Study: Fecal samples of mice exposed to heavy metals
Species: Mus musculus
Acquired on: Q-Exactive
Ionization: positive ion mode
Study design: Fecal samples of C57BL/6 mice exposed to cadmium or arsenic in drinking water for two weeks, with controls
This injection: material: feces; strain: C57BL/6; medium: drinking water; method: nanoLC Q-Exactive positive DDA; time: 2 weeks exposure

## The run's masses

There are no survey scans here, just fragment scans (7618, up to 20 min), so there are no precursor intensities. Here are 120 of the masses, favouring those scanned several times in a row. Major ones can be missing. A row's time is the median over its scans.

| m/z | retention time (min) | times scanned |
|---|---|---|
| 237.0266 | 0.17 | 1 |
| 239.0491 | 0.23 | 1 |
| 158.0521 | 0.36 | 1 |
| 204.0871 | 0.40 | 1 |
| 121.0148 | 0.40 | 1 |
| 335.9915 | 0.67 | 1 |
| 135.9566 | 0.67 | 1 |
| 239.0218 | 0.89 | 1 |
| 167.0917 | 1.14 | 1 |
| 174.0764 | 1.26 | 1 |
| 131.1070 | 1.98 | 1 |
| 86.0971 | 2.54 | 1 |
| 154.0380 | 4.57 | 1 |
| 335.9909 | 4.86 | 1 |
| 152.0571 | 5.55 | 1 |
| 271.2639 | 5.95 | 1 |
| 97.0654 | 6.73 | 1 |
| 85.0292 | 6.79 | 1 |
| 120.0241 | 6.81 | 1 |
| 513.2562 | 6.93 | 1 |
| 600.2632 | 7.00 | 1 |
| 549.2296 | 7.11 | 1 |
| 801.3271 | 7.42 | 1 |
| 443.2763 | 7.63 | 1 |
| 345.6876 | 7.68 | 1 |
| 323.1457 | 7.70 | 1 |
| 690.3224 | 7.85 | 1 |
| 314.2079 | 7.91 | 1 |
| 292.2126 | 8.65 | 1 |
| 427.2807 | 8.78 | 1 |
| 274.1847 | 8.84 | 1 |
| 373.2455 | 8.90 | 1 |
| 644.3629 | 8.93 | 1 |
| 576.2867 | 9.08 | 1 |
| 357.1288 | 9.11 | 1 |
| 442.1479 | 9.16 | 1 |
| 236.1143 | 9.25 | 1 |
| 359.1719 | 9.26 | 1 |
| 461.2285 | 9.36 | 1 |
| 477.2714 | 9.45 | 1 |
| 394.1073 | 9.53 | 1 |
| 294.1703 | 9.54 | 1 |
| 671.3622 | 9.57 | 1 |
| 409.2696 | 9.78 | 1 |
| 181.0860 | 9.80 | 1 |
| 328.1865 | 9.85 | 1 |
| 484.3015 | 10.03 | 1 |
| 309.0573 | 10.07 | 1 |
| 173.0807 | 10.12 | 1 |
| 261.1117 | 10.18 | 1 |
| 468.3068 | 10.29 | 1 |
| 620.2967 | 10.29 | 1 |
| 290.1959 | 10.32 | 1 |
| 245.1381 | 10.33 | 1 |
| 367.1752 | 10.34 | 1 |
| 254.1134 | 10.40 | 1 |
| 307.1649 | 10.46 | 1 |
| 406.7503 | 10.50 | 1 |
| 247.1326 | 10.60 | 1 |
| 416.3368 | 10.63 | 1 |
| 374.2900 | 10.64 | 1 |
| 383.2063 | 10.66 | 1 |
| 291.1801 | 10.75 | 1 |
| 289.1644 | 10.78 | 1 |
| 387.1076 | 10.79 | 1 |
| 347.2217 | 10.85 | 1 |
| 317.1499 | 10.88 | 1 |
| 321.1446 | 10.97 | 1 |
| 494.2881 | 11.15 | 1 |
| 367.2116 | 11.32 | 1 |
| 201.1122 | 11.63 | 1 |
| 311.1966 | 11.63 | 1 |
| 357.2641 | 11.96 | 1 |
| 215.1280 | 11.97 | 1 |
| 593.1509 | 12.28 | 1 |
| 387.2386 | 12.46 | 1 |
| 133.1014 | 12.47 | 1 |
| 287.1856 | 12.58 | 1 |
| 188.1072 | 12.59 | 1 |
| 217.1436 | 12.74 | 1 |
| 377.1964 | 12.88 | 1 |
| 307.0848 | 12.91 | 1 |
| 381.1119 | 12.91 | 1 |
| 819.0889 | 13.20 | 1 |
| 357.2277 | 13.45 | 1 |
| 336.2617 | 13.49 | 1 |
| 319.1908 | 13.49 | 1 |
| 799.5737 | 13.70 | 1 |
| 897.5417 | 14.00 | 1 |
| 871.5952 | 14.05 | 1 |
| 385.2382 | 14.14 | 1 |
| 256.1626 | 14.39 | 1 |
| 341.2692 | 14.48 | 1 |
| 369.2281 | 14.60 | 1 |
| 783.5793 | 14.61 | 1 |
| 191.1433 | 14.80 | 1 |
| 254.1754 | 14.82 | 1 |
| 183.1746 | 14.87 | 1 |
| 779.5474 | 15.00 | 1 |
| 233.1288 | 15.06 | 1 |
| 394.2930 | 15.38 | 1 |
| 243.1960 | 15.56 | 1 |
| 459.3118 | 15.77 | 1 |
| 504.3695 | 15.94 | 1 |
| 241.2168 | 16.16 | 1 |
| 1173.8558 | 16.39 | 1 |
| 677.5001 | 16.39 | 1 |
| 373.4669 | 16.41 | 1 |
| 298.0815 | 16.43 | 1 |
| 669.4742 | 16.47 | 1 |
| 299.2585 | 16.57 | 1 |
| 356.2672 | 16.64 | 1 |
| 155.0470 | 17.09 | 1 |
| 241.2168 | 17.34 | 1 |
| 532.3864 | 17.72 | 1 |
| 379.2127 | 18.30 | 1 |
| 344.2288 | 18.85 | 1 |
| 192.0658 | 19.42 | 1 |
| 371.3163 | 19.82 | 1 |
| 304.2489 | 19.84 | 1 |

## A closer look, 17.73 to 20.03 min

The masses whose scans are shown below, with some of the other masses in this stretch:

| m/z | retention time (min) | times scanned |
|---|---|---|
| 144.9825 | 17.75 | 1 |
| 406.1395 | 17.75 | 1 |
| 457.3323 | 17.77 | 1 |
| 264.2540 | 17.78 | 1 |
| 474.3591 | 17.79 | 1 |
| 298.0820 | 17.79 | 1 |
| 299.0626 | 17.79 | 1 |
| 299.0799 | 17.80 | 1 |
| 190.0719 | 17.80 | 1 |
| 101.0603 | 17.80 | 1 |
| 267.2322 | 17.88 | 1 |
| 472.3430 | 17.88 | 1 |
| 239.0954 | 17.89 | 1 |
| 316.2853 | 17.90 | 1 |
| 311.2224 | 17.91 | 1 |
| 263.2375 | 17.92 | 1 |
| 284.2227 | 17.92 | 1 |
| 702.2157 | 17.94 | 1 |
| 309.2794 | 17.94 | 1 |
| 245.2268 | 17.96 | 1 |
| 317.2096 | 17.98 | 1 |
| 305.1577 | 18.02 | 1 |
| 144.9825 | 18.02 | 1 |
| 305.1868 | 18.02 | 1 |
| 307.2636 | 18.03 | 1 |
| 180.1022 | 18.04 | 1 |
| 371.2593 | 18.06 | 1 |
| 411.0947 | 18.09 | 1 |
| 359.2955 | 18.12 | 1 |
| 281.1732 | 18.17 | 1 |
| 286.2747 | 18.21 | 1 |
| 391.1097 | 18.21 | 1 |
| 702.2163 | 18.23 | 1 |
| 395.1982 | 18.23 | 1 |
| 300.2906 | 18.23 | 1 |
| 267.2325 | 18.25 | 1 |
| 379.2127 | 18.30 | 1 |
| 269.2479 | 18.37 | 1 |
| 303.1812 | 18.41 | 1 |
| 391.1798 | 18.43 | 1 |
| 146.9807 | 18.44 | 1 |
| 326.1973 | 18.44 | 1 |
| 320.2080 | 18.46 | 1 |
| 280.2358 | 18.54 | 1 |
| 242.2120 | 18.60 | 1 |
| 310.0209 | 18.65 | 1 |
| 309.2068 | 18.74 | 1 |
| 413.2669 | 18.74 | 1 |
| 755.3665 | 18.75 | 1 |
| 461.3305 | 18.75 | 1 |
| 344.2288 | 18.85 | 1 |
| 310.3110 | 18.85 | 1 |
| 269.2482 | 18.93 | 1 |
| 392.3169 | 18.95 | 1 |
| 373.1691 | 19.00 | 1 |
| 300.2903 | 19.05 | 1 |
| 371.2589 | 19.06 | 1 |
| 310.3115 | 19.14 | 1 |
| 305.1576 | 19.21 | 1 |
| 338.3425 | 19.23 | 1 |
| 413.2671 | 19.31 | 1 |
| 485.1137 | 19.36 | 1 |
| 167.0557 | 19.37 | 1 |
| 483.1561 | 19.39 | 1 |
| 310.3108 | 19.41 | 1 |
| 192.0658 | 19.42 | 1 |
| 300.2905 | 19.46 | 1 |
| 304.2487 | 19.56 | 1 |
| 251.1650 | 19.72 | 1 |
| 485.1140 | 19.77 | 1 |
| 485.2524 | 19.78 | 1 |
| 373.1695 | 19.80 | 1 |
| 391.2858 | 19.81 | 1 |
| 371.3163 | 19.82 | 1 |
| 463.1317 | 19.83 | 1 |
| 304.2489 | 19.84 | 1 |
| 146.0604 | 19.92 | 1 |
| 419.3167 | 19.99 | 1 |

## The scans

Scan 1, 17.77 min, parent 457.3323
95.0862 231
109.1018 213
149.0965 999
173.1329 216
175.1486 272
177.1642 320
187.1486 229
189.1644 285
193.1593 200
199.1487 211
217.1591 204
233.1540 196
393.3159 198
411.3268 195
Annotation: Ion formula C29H45O4+; adduct and structure open. (p = 1.00).
Peak assignments: 411.3268 C28H43O2+ (loss of CH2O2) | 393.3159 C28H41O+ (loss of CH2O2 + H2O) | 233.1540 C15H21O2+ | 217.1591 C15H21O+ | 199.1487 C15H19+ | 193.1593 C13H21O+ | 189.1644 C14H21+ | 187.1486 C14H19+ | 177.1642 C13H21+ | 175.1486 C13H19+ | 173.1329 C13H17+ | 149.0965 C10H13O+ | 109.1018 C8H13+ | 95.0862 C7H11+

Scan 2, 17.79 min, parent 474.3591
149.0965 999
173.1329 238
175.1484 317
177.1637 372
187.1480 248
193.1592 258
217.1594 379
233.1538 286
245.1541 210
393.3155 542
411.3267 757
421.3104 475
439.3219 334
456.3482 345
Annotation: Ion formula C29H48NO4+; adduct and structure open. (p = 1.00).
Peak assignments: 456.3482 C29H46NO3+ (loss of H2O) | 439.3219 C29H43O3+ (loss of H2O + NH3) | 421.3104 C29H41O2+ (loss of 2 H2O + NH3) | 411.3267 C28H43O2+ (loss of CH5NO2) | 393.3155 C28H41O+ | 245.1541 C16H21O2+ | 233.1538 C15H21O2+ | 217.1594 C15H21O+ | 193.1592 C13H21O+ | 177.1637 C13H21+ | 175.1484 C13H19+ | 173.1329 C13H17+ | 149.0965 C10H13O+

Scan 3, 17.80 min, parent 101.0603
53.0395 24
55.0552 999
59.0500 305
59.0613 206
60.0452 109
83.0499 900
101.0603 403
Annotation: Likely 5-valerolactone, O=C1CCCCO1 or a close isomer (C5H8O2, [M+H]+). (p = 0.74).
Peak assignments: 101.0603 precursor | 83.0499 C5H7O+ (loss of H2O) | 59.0500 C3H7O+ (loss of C2H2O) | 55.0552 C4H7+ (loss of CH2O2)
Chance of each structure for C5H8O2 [M+H]+: 5-valerolactone, O=C1CCCCO1, p=0.25 | Gamma-Valerolactone, CC1CCC(=O)O1, p=0.04 | something else, p=0.71

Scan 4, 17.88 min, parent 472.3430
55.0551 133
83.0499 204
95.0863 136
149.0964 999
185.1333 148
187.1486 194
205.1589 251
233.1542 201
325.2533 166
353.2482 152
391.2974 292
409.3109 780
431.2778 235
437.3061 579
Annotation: Ion formula C29H46NO4+; adduct and structure open. (p = 0.99).
Peak assignments: 437.3061 C29H41O3+ (loss of H2O + NH3) | 409.3109 C28H41O2+ (loss of CH5NO2) | 353.2482 C24H33O2+ | 325.2533 C23H33O+ | 233.1542 C15H21O2+ | 205.1589 C14H21O+ | 187.1486 C14H19+ | 185.1333 C14H17+ | 149.0964 C10H13O+ | 95.0863 C7H11+ | 83.0499 C5H7O+ | 55.0551 C4H7+

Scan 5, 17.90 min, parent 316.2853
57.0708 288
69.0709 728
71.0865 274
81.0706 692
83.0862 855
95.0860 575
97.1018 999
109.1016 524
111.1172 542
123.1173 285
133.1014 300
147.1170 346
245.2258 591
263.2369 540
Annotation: Ion formula C18H38NO3+; adduct and structure open. (p = 1.00).
Peak assignments: 263.2369 C18H31O+ (loss of 2 H2O + NH3) | 147.1170 C11H15+ | 133.1014 C10H13+ | 123.1173 C9H15+ | 111.1172 C8H15+ | 109.1016 C8H13+ | 97.1018 C7H13+ | 95.0860 C7H11+ | 83.0862 C6H11+ | 81.0706 C6H9+ | 71.0865 C5H11+ | 69.0709 C5H9+ | 57.0708 C4H9+
Chance of each structure for C18H34O3 [M+NH4]+: FA 18:1+1O, CCCCCCCCC1OC1CCCCCCCC(=O)O, p=0.48 | something else, p=0.52

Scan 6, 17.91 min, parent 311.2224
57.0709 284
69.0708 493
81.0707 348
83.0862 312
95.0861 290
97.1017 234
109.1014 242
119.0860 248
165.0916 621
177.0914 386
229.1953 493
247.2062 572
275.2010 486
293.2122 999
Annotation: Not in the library, but it fragments like Nephromopsic acid (CCCCCCCCCCCCCC1OC(=O)C(C)C1C(=O)O) offset by -16.0313 = -CH4. Ion C18H31O4+, neutral C18H30O4. The formula is firmer than the structure.
Peak assignments: 293.2122 C18H29O3+ (loss of H2O) | 275.2010 C18H27O2+ (loss of 2 H2O) | 247.2062 C17H27O+ (loss of CH2O2 + H2O) | 229.1953 C17H25+ | 165.0916 C10H13O2+ | 119.0860 C9H11+ | 109.1014 C8H13+ | 97.1017 C7H13+ | 95.0861 C7H11+ | 83.0862 C6H11+ | 81.0707 C6H9+ | 69.0708 C5H9+ | 57.0709 C4H9+

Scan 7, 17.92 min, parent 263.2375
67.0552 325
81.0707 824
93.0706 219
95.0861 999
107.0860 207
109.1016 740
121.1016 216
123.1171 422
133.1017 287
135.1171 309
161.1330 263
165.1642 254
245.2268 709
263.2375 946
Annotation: Ion formula C18H31O+; adduct and structure open. (p = 1.00). Likely class: Fatty Acyls.
Peak assignments: 263.2375 precursor | 245.2268 C18H29+ (loss of H2O) | 165.1642 C12H21+ (loss of C6H10O) | 161.1330 C12H17+ | 135.1171 C10H15+ | 133.1017 C10H13+ | 123.1171 C9H15+ | 121.1016 C9H13+ | 109.1016 C8H13+ | 107.0860 C8H11+ | 95.0861 C7H11+ | 93.0706 C7H9+ | 81.0707 C6H9+ | 67.0552 C5H7+

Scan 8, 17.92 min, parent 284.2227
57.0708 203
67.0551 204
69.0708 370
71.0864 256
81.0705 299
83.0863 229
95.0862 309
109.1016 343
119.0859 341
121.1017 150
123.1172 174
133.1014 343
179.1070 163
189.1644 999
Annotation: Ion C16H30NO3+, likely [M+NH4]+ of C16H26O3; structure open. (p = 0.97).
Peak assignments: 189.1644 C14H21+ | 133.1014 C10H13+ | 123.1172 C9H15+ | 121.1017 C9H13+ | 119.0859 C9H11+ | 109.1016 C8H13+ | 95.0862 C7H11+ | 83.0863 C6H11+ | 81.0705 C6H9+ | 71.0864 C5H11+ | 69.0708 C5H9+ | 67.0551 C5H7+ | 57.0708 C4H9+

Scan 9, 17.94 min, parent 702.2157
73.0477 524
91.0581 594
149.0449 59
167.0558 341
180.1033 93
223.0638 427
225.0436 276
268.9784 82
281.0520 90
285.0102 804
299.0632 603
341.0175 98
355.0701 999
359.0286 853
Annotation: Reads as siloxane background ion. (p = 0.95)

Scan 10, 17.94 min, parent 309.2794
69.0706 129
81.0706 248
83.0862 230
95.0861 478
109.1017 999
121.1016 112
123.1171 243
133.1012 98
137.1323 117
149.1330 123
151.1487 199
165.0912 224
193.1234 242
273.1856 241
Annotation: Ion formula C20H37O2+; adduct and structure open. (p = 1.00).
Peak assignments: 151.1487 C11H19+ | 149.1330 C11H17+ | 137.1323 C10H17+ | 133.1012 C10H13+ | 123.1171 C9H15+ | 121.1016 C9H13+ | 109.1017 C8H13+ | 95.0861 C7H11+ | 83.0862 C6H11+ | 81.0706 C6H9+ | 69.0706 C5H9+

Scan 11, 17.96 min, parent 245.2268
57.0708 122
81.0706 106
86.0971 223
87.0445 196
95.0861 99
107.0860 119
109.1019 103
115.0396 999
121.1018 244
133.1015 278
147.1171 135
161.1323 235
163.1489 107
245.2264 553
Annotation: Low-mass fragments fit 163.1489 C12H19+, 147.1171 C11H15+, 133.1015 C10H13+, 121.1018 C9H13+, 109.1019 C8H13+, 107.0860 C8H11+, 95.0861 C7H11+, 81.0706 C6H9+, 57.0708 C4H9+. Formula: undetermined. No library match.

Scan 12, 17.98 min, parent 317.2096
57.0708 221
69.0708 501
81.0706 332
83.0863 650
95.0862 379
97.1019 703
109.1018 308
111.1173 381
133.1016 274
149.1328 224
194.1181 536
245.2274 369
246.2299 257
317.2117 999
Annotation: Tentatively the lipid FA 18:3;O (C18H30O3, [M+Na]+). This ion alone may not settle the call. (p = 0.51).
Peak assignments: 317.2117 precursor | 149.1328 C11H17+ | 133.1016 C10H13+ | 111.1173 C8H15+ | 109.1018 C8H13+ | 97.1019 C7H13+ | 95.0862 C7H11+ | 83.0863 C6H11+ | 81.0706 C6H9+ | 69.0708 C5H9+ | 57.0708 C4H9+

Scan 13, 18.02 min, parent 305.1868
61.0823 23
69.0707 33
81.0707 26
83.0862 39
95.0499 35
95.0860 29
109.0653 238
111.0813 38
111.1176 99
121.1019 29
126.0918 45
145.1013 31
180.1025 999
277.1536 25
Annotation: C17H25N2O3+ fits the precursor's mass; [M+H]+ of C17H24N2O3. Structure not assigned.
Peak assignments: 180.1025 C10H14NO2+ | 126.0918 C7H12NO+ | 111.1176 C8H15+ | 109.0653 C7H9O+

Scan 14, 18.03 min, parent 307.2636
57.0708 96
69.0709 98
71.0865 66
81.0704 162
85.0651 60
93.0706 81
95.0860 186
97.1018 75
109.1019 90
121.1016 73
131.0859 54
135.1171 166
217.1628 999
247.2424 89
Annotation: Ion formula C20H35O2+; adduct and structure open. Much of the strong signal is not assigned to this ion.

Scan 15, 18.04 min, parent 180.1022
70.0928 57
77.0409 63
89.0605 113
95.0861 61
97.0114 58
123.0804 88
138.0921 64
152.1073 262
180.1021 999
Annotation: Tentatively fusaric acid, CCCCc1ccc(C(=O)O)nc1 (C10H13NO2, [M+H]+). (p = 0.52).
Peak assignments: 180.1021 precursor | 152.1073 C9H14NO+ (loss of CO) | 138.0921 C8H12NO+ (loss of C2H2O) | 123.0804 C8H11O+ (loss of C2H3NO) | 95.0861 C7H11+ (loss of C3H3NO2)
Chance of each structure for C10H13NO2 [M+H]+: fusaric acid, CCCCc1ccc(C(=O)O)nc1, p=0.52 | 2-azaspiro[4.4]non-7-ene-2,3-dicarbaldehyde, O=CC1CC2(CC=CC2)CN1C=O, p=0.04 | something else, p=0.44

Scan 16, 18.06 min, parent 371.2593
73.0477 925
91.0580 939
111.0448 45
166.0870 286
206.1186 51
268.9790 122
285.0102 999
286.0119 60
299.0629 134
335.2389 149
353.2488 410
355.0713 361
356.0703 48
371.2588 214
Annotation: Reads as siloxane background ion. (p = 0.95)

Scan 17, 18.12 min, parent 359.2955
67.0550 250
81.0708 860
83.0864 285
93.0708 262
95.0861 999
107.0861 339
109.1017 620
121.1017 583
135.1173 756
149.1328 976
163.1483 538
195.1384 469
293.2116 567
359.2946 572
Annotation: Level 2: Lithocholic acid | C24H40O3 | [M+H-H2O]+ | CC(CCC(=O)O)C1CCC2C3CCC4CC(O)CCC4(C)C3CCC12C.
Peak assignments: 359.2946 precursor | 195.1384 C12H19O2+ | 163.1483 C12H19+ | 149.1328 C11H17+ | 135.1173 C10H15+ | 121.1017 C9H13+ | 109.1017 C8H13+ | 107.0861 C8H11+ | 95.0861 C7H11+ | 93.0708 C7H9+ | 83.0864 C6H11+ | 81.0708 C6H9+ | 67.0550 C5H7+

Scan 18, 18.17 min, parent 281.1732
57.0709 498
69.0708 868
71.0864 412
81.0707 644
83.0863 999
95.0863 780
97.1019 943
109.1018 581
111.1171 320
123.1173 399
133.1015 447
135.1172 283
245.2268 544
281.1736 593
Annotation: Best ion formula, uncertain: C14H26NaO4+. (p = 0.76).
Peak assignments: 281.1736 precursor | 135.1172 C10H15+ | 133.1015 C10H13+ | 123.1173 C9H15+ | 111.1171 C8H15+ | 109.1018 C8H13+ | 97.1019 C7H13+ | 95.0863 C7H11+ | 83.0863 C6H11+ | 81.0707 C6H9+ | 71.0864 C5H11+ | 69.0708 C5H9+ | 57.0709 C4H9+

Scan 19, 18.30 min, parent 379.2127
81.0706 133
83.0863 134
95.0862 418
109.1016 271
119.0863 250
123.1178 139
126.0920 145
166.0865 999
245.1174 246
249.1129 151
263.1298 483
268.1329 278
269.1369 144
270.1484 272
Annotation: Best ion formula, uncertain: C21H31O6+. (p = 0.59).
Peak assignments: 270.1484 C14H22O5+• | 268.1329 C14H20O5+• | 263.1298 C15H19O4+ | 249.1129 C14H17O4+ | 245.1174 C15H17O3+ | 123.1178 C9H15+ | 119.0863 C9H11+ | 109.1016 C8H13+ | 95.0862 C7H11+ | 83.0863 C6H11+ | 81.0706 C6H9+

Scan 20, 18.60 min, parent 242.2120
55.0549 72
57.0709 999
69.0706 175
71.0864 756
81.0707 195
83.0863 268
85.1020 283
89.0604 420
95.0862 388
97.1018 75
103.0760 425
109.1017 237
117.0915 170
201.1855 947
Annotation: Ion formula C14H28NO2+; adduct and structure open. (p = 0.94).
Peak assignments: 201.1855 C12H25O2+ (loss of C2H3N) | 117.0915 C6H13O2+ | 109.1017 C8H13+ | 103.0760 C5H11O2+ | 97.1018 C7H13+ | 95.0862 C7H11+ | 85.1020 C6H13+ | 83.0863 C6H11+ | 81.0707 C6H9+ | 71.0864 C5H11+ | 69.0706 C5H9+ | 57.0709 C4H9+ | 55.0549 C4H7+

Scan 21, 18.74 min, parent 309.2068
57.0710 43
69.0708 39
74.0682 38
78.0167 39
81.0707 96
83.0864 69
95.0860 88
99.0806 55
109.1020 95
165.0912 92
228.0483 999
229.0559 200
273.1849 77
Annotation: Ion formula C18H29O4+; adduct and structure open. A better scan would help confirm this. Much of the strong signal is not assigned to this ion.

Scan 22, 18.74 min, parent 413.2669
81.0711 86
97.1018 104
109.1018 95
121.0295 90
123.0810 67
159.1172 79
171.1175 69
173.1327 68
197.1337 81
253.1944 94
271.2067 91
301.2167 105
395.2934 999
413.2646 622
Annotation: Ion C24H38NaO4+, likely [M+Na]+ of C24H38O4; structure open.

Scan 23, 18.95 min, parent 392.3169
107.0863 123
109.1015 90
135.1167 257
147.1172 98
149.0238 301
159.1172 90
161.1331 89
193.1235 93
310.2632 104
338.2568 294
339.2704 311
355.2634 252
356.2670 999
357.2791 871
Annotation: Best ion formula, uncertain: C24H42NO3+. (p = 0.86).
Peak assignments: 357.2791 C24H37O2+ (loss of H2O + NH3) | 339.2704 C24H35O+ (loss of 2 H2O + NH3) | 193.1235 C12H17O2+ | 161.1331 C12H17+ | 159.1172 C12H15+ | 149.0238 C8H5O3+ | 147.1172 C11H15+ | 135.1167 C10H15+ | 109.1015 C8H13+ | 107.0863 C8H11+

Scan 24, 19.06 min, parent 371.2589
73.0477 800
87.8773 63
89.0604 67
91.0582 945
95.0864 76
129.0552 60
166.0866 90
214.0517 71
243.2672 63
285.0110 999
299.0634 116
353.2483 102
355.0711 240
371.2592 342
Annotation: Reads as siloxane background ion. (p = 0.95)

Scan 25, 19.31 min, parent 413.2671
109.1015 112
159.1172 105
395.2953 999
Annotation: Best ion formula, uncertain: C24H38NaO4+.

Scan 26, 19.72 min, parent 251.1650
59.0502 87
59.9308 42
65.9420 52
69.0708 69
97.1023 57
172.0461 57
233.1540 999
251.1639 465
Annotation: Ion formula C15H23O3+; adduct and structure open. (p = 0.96).
Peak assignments: 251.1639 precursor | 233.1540 C15H21O2+ (loss of H2O) | 97.1023 C7H13+ | 69.0708 C5H9+ | 59.0502 C3H7O+

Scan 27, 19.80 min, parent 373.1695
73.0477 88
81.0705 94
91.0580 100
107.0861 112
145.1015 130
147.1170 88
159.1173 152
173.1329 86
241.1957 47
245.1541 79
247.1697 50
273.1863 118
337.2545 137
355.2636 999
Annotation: Low-mass fragments fit 173.1329 C13H17+, 159.1173 C12H15+, 147.1170 C11H15+, 145.1015 C11H13+, 107.0861 C8H11+, 81.0705 C6H9+. Formula: undetermined. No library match.

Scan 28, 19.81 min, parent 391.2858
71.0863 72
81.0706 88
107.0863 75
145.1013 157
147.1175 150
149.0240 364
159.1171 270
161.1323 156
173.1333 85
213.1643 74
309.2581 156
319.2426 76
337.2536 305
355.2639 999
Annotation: Ion formula C24H39O4+; adduct and structure open. (p = 1.00).
Peak assignments: 355.2639 C24H35O2+ (loss of 2 H2O) | 337.2536 C24H33O+ (loss of 3 H2O) | 319.2426 C24H31+ | 309.2581 C23H33+ | 213.1643 C16H21+ | 173.1333 C13H17+ | 161.1323 C12H17+ | 159.1171 C12H15+ | 149.0240 C8H5O3+ | 147.1175 C11H15+ | 145.1013 C11H13+ | 107.0863 C8H11+ | 81.0706 C6H9+ | 71.0863 C5H11+

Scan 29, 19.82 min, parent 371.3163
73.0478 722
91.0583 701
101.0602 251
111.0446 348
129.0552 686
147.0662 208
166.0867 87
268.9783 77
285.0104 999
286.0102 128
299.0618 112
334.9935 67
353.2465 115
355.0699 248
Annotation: Ion formula C22H43O4+; adduct and structure open. A better scan would help confirm this. Much of the strong signal is not assigned to this ion.

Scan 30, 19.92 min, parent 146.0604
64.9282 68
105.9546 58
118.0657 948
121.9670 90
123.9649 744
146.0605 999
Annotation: Ion formula C9H8NO+; adduct and structure open. (p = 0.95). Likely class: Indoles and derivatives.
Peak assignments: 146.0605 precursor | 118.0657 C8H8N+ (loss of CO)

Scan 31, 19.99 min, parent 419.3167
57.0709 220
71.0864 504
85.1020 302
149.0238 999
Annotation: C26H43O4+ fits the precursor's mass; [M+H]+ of C26H42O4. Structure not assigned.
Peak assignments: 149.0238 C8H5O3+ | 85.1020 C6H13+ | 71.0864 C5H11+ | 57.0709 C4H9+

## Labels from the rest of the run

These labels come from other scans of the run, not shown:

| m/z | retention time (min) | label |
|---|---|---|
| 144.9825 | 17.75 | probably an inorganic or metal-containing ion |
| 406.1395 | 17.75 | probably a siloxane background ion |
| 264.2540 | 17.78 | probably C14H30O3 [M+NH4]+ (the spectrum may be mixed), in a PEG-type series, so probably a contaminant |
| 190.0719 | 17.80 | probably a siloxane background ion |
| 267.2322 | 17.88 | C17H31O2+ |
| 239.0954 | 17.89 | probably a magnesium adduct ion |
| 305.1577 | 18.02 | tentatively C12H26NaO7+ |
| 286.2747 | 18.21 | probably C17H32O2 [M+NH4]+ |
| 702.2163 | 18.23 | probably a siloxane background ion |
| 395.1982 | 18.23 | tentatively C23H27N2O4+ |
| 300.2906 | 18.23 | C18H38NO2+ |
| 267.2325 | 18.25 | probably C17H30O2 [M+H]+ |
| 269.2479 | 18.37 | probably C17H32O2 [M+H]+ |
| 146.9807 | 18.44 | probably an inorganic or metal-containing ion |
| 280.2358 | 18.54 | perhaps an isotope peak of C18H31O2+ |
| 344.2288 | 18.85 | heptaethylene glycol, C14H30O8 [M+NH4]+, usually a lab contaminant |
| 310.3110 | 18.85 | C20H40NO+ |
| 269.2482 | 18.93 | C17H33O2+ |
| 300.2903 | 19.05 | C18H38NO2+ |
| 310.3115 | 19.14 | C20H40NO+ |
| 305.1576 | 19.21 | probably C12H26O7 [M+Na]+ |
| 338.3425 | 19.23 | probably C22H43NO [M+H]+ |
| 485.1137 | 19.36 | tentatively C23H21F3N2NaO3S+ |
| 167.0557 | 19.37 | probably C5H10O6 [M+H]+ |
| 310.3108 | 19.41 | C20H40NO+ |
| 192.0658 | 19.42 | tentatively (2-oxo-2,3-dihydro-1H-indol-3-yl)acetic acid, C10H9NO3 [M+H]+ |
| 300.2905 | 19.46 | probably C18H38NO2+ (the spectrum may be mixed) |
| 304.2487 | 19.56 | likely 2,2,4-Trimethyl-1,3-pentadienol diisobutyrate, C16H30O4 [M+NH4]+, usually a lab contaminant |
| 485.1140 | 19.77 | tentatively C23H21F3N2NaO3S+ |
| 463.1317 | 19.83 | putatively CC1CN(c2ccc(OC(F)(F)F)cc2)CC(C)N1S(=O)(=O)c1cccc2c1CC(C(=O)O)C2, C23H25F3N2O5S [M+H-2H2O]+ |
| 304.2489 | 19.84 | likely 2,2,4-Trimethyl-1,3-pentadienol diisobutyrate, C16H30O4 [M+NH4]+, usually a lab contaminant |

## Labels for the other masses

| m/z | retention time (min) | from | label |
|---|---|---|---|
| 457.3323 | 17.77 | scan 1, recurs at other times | C29H45O4+ (perhaps background, or a peak's tail) |
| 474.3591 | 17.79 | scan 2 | C29H48NO4+ |
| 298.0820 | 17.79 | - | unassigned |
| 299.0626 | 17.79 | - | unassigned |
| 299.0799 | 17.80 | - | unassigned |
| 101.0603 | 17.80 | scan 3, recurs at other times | likely 5-valerolactone or an isomer, C5H8O2 [M+H]+ (perhaps background, or a peak's tail) |
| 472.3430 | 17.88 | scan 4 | C29H46NO4+ |
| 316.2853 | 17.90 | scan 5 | C18H38NO3+ |
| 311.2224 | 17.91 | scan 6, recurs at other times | C18H31O4+ (perhaps background, or a peak's tail) |
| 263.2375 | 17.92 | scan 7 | C18H31O+ |
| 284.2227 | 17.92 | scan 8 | probably C16H26O3 [M+NH4]+ |
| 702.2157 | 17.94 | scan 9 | probably a siloxane background ion |
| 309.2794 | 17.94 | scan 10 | C20H37O2+ |
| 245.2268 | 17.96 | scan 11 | unassigned |
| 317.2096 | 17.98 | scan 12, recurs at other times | tentatively FA 18:3;O, C18H30O3 [M+Na]+ (perhaps background, or a peak's tail) |
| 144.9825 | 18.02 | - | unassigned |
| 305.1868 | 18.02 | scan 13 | probably C17H24N2O3 [M+H]+ |
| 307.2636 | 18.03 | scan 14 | probably C20H35O2+ (the spectrum may be mixed) |
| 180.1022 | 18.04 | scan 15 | tentatively fusaric acid, C10H13NO2 [M+H]+ |
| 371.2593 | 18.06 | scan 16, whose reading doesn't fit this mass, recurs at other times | unassigned (perhaps background, or a peak's tail) |
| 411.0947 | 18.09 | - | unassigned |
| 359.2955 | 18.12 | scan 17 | putatively Lithocholic acid, C24H40O3 [M+H-H2O]+ |
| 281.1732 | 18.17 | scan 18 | tentatively C14H26NaO4+ |
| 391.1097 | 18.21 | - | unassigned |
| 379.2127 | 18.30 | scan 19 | tentatively C21H31O6+ |
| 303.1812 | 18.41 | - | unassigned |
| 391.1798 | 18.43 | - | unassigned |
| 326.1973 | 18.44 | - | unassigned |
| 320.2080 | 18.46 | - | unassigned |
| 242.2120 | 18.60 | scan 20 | C14H28NO2+ |
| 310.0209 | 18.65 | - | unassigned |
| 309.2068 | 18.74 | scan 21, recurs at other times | probably C18H29O4+ (the spectrum may be mixed) (perhaps background, or a peak's tail) |
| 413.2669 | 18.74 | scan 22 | probably C24H38O4 [M+Na]+ |
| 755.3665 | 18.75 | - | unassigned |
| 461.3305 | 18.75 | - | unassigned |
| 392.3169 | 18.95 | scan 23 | tentatively C24H42NO3+ |
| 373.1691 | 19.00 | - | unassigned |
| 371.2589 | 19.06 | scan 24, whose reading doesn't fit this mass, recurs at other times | unassigned (perhaps background, or a peak's tail) |
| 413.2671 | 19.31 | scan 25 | tentatively C24H38NaO4+ |
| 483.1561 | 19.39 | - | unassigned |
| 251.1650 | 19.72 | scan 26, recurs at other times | C15H23O3+ (perhaps background, or a peak's tail) |
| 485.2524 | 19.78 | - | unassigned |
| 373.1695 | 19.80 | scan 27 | unassigned |
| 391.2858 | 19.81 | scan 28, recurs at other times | C24H39O4+ (perhaps background, or a peak's tail) |
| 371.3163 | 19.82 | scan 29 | probably C22H43O4+ (the spectrum may be mixed) |
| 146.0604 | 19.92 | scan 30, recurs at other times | C9H8NO+ (perhaps background, or a peak's tail) |
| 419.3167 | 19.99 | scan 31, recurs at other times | probably C26H42O4 [M+H]+ (perhaps background, or a peak's tail) |